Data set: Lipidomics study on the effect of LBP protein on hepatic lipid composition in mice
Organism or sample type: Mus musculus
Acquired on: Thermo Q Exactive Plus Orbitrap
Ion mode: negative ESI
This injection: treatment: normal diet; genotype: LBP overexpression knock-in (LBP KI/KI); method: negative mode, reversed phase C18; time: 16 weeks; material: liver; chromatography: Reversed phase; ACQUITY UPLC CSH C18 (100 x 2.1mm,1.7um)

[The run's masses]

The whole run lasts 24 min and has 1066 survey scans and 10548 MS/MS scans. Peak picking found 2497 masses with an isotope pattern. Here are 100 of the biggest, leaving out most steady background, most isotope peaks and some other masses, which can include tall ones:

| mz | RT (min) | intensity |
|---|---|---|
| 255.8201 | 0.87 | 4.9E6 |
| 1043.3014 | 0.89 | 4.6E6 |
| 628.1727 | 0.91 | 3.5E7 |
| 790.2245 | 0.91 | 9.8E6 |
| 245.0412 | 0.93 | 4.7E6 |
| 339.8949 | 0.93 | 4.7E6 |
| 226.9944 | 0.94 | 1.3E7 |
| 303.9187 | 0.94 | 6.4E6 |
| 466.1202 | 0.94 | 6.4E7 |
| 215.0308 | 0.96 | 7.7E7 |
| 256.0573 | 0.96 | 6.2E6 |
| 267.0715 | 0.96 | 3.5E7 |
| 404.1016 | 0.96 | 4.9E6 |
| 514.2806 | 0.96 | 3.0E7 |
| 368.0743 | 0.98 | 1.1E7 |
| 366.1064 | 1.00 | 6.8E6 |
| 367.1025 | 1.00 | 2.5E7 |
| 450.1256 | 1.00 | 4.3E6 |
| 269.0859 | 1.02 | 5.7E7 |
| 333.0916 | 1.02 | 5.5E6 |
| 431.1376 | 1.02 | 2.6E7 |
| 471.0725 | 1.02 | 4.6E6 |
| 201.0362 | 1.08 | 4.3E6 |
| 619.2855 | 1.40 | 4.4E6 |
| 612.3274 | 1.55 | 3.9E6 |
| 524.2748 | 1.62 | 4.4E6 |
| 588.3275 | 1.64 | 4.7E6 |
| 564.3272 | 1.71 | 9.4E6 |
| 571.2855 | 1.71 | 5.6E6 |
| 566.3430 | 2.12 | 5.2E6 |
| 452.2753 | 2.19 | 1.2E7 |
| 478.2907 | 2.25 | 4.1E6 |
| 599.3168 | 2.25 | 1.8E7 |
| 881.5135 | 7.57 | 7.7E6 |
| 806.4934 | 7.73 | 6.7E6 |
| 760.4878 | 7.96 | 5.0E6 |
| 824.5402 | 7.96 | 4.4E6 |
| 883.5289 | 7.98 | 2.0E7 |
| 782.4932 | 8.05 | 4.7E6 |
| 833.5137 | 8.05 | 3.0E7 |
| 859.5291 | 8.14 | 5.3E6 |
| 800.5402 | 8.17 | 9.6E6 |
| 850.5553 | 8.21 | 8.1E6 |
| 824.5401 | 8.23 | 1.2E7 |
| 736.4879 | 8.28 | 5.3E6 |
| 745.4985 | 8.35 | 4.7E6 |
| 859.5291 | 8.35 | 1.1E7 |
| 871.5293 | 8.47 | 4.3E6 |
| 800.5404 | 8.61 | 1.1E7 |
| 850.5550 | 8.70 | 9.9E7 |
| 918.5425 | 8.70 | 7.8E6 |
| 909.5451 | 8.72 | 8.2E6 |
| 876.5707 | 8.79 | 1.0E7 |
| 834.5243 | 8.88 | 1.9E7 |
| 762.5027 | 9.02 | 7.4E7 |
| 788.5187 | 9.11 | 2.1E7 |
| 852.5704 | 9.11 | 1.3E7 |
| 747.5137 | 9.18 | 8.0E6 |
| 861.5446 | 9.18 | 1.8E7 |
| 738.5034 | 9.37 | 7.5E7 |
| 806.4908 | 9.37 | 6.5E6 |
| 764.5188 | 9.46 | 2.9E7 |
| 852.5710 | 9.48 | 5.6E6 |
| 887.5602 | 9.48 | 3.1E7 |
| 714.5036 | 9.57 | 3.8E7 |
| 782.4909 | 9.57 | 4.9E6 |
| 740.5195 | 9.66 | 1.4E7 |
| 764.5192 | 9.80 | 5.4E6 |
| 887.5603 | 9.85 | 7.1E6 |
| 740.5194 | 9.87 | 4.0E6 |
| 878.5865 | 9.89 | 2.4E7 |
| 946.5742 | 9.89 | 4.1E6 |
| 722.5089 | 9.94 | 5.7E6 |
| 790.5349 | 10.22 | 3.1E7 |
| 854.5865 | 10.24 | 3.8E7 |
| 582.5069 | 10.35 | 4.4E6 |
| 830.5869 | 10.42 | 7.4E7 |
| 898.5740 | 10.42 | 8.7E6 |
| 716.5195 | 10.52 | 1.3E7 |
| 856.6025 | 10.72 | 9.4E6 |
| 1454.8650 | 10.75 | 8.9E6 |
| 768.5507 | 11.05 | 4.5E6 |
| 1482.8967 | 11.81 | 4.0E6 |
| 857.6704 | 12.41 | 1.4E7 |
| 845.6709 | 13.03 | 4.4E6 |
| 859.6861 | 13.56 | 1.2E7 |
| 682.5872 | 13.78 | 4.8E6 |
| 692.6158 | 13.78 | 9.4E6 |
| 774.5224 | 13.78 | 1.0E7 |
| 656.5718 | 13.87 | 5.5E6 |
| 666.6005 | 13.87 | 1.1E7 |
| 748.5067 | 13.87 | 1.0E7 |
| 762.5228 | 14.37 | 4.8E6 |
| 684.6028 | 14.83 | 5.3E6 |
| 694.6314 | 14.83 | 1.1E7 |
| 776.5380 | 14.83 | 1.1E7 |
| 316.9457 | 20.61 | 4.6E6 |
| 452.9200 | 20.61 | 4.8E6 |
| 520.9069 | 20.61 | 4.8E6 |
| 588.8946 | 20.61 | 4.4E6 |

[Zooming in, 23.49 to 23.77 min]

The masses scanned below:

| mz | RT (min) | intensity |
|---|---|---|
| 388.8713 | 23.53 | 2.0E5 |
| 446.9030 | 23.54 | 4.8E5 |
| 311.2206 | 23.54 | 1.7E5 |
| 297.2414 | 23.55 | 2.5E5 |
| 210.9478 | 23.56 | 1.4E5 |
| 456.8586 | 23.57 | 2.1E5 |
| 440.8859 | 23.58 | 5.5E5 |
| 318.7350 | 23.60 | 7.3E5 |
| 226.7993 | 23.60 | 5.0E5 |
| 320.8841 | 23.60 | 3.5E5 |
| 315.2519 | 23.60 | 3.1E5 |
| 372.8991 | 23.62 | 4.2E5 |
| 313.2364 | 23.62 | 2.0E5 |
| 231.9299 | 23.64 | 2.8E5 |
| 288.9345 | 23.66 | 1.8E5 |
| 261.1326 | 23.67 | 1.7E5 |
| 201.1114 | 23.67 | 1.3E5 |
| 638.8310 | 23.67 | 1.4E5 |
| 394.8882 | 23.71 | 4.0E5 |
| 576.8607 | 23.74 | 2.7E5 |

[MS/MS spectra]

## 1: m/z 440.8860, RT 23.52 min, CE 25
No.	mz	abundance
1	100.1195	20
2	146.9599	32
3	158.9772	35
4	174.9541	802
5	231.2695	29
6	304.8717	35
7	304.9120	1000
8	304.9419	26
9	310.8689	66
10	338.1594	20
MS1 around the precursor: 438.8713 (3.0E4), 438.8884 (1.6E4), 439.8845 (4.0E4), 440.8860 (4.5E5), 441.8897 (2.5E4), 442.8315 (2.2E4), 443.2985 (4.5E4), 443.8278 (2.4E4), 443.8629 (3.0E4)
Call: Reads as inorganic or metal-containing ion. This scan alone may not settle the call. Confidence 0.78.

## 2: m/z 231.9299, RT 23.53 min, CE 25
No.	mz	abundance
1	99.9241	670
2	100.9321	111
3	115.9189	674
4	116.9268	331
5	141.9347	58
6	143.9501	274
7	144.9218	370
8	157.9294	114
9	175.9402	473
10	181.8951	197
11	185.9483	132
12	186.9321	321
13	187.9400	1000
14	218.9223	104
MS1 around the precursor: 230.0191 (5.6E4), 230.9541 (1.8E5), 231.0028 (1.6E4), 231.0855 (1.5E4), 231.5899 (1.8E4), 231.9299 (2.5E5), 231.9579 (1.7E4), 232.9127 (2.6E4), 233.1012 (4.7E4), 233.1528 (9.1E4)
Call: Reads as inorganic or metal-containing ion. Confidence 0.80.

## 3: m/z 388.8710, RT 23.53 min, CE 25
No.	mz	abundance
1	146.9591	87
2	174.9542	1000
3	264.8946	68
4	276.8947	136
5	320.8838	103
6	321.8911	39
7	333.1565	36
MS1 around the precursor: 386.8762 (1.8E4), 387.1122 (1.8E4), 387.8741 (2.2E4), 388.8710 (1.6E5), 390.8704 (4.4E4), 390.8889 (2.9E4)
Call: Reads as inorganic or metal-containing ion. Confidence 0.80.

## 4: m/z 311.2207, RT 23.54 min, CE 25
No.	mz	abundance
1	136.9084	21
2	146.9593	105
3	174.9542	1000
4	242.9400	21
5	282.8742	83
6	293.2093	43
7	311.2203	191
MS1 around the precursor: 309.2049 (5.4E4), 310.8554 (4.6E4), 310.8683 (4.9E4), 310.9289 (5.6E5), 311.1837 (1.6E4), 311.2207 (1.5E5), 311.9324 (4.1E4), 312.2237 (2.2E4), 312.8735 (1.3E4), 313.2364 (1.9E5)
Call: Tentative composition C18H31O4-. This spectrum alone may not be enough to confirm it. Some main peaks are unassigned, so the spectrum may be mixed. The spectrum may be mixed.

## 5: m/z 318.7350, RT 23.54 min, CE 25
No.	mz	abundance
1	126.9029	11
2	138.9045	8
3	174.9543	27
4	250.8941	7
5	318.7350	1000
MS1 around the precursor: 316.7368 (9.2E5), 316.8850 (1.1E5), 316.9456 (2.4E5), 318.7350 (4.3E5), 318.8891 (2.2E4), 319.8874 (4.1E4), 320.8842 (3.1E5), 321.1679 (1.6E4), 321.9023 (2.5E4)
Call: Reads as inorganic or metal-containing ion. Confidence 0.80.

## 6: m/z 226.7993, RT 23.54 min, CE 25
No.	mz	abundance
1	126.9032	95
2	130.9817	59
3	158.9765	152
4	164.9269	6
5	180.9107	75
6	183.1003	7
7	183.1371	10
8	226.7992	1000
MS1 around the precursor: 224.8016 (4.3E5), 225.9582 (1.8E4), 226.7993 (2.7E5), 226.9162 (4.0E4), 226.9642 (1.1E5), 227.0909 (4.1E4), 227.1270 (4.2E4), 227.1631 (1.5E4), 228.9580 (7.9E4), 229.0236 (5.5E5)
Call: Reads as inorganic or metal-containing ion. Confidence 0.80. The spectrum may be mixed.

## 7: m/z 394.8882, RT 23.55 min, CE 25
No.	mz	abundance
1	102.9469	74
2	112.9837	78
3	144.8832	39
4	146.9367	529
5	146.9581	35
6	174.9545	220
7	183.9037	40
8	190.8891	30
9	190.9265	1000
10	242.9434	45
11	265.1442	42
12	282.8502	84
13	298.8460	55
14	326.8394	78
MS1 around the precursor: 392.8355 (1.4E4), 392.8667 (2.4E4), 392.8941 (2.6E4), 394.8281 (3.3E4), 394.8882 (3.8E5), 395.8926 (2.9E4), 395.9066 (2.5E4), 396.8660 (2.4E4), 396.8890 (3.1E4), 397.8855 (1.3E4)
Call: Reads as inorganic or metal-containing ion. Confidence 0.80.

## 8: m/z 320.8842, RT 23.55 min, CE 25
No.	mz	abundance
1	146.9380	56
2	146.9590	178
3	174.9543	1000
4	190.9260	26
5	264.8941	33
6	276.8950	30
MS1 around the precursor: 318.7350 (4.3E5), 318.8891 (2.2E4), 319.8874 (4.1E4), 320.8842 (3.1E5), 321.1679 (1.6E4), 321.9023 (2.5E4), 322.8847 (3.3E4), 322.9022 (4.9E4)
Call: Reads as inorganic or metal-containing ion. Confidence 0.80.

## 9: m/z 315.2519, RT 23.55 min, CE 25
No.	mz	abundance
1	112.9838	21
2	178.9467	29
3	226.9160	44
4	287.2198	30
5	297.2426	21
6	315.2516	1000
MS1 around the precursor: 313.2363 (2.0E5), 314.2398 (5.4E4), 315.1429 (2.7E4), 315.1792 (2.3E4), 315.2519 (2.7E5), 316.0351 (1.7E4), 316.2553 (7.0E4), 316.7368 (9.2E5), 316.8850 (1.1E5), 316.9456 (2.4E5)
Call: Tentative composition C18H35O4-. This scan alone may not settle the call.

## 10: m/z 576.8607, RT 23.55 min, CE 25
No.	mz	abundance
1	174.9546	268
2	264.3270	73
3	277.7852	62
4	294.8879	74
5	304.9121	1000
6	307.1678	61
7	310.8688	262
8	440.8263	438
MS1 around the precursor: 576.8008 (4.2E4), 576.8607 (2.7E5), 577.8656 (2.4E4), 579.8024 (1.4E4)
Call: Reads as inorganic or metal-containing ion. Confidence 0.80.

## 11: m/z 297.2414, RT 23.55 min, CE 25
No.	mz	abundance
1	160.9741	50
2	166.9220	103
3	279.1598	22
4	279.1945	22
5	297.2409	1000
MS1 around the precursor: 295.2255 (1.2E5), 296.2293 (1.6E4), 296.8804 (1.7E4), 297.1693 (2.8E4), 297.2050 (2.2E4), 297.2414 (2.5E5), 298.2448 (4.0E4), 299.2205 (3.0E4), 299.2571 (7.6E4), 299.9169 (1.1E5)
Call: The ion is C18H33O3-. This scan alone may not settle the call.

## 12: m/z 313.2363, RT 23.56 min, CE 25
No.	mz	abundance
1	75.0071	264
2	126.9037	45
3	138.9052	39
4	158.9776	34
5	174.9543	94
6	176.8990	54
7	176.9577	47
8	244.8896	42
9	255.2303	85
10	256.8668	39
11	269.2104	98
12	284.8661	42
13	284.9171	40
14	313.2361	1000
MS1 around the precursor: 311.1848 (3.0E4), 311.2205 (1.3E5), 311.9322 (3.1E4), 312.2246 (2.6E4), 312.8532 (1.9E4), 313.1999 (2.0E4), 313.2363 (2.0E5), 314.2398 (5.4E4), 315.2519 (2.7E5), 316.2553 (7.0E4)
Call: C18H33O4-; most likely C18H34O4 as [M-H]-. No structure assigned.

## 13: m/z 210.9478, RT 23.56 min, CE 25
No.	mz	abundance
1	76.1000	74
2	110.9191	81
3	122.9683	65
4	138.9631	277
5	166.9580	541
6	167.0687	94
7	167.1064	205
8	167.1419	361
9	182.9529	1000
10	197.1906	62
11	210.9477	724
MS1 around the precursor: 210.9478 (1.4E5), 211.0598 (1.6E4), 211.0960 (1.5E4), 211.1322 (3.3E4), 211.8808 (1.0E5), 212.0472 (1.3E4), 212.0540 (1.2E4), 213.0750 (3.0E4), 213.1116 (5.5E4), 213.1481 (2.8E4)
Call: Reads as inorganic or metal-containing ion. Confidence 0.80.

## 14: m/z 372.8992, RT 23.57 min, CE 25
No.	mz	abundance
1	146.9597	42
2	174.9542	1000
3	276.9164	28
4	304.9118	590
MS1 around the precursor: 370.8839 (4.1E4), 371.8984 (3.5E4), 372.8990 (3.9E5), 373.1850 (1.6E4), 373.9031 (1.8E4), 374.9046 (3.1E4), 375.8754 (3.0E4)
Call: Reads as inorganic or metal-containing ion. Confidence 0.80.

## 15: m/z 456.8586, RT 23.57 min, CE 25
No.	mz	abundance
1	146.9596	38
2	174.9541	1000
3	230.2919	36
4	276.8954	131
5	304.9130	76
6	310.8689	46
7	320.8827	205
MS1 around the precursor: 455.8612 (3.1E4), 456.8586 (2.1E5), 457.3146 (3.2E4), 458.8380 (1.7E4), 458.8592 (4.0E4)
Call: Reads as inorganic or metal-containing ion. Confidence 0.80.

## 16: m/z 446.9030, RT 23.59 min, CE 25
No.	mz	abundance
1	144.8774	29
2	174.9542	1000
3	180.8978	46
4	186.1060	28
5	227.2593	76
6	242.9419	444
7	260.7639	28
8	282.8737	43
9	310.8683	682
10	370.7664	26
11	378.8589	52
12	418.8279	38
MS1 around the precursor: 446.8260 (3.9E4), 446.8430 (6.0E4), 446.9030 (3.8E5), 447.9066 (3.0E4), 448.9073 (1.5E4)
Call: Reads as inorganic or metal-containing ion. Confidence 0.80.

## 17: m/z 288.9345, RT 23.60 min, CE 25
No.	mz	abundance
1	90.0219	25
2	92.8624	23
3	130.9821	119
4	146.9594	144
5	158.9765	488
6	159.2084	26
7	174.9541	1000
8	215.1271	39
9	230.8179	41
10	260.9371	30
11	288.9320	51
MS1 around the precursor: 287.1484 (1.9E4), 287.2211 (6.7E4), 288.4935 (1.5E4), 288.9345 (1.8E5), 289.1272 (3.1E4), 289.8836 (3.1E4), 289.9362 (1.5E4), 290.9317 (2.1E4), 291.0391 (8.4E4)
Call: Reads as inorganic or metal-containing ion. Confidence 0.80.

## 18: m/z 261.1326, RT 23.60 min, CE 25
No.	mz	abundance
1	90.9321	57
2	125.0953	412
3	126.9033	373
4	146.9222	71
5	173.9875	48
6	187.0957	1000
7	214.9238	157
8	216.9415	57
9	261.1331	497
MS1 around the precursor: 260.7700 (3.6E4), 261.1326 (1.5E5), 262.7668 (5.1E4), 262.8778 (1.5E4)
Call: Tentative composition C12H21O6-. This scan alone may not settle the call. Confidence 0.83.
Fragment ions: 125.0953 C8H13O-; 187.0957 C9H15O4-; 261.1331 precursor

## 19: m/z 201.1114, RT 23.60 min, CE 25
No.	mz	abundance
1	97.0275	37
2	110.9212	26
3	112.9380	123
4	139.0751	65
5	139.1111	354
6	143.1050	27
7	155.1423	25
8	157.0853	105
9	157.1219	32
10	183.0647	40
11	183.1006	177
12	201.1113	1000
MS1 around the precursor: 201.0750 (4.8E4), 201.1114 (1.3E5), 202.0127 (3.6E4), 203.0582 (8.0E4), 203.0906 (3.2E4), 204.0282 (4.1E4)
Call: Tentative composition C10H17O4-. Confidence 0.69.
Fragment ions: 139.0751 C8H11O2-; 139.1111 C9H15O-; 157.0853 C8H13O3-; 157.1219 C9H17O2-; 183.1006 C10H15O3-; 201.1113 precursor

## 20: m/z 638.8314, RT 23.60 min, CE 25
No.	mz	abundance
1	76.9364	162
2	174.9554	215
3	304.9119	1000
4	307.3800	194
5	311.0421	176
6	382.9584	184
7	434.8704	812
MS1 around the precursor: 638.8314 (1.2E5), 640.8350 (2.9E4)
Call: Reads as inorganic or metal-containing ion. Confidence 0.80.

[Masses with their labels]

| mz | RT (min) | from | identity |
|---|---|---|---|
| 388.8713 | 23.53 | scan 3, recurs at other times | probably an inorganic or metal-containing ion (perhaps background, or a peak's tail) |
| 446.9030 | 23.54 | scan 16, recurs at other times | probably an inorganic or metal-containing ion (perhaps background, or a peak's tail) |
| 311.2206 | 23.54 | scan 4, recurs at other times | tentatively C18H31O4- (the spectrum may be mixed) (perhaps background, or a peak's tail) |
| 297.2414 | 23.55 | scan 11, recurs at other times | probably C18H33O3- (perhaps background, or a peak's tail) |
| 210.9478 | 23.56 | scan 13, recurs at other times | probably an inorganic or metal-containing ion (perhaps background, or a peak's tail) |
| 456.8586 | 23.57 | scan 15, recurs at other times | probably an inorganic or metal-containing ion (perhaps background, or a peak's tail) |
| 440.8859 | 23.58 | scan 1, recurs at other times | probably an inorganic or metal-containing ion (perhaps background, or a peak's tail) |
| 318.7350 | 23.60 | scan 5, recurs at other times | probably an inorganic or metal-containing ion (perhaps background, or a peak's tail) |
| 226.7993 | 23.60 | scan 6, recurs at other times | probably an inorganic or metal-containing ion (perhaps background, or a peak's tail) |
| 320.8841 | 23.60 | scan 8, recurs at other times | probably an inorganic or metal-containing ion (perhaps background, or a peak's tail) |
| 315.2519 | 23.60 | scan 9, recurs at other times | tentatively C18H35O4- (perhaps background, or a peak's tail) |
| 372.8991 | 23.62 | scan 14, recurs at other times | probably an inorganic or metal-containing ion (perhaps background, or a peak's tail) |
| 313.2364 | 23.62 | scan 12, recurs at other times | probably C18H34O4 [M-H]- (perhaps background, or a peak's tail) |
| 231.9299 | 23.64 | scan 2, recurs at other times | probably an inorganic or metal-containing ion (perhaps background, or a peak's tail) |
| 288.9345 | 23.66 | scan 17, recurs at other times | probably an inorganic or metal-containing ion (perhaps background, or a peak's tail) |
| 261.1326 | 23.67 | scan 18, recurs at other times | tentatively C12H21O6- (perhaps background, or a peak's tail) |
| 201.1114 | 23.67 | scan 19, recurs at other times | tentatively C10H17O4- (perhaps background, or a peak's tail) |
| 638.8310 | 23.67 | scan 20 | probably an inorganic or metal-containing ion |
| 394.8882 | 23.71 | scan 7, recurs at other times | probably an inorganic or metal-containing ion (perhaps background, or a peak's tail) |
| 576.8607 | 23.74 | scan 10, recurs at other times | probably an inorganic or metal-containing ion (perhaps background, or a peak's tail) |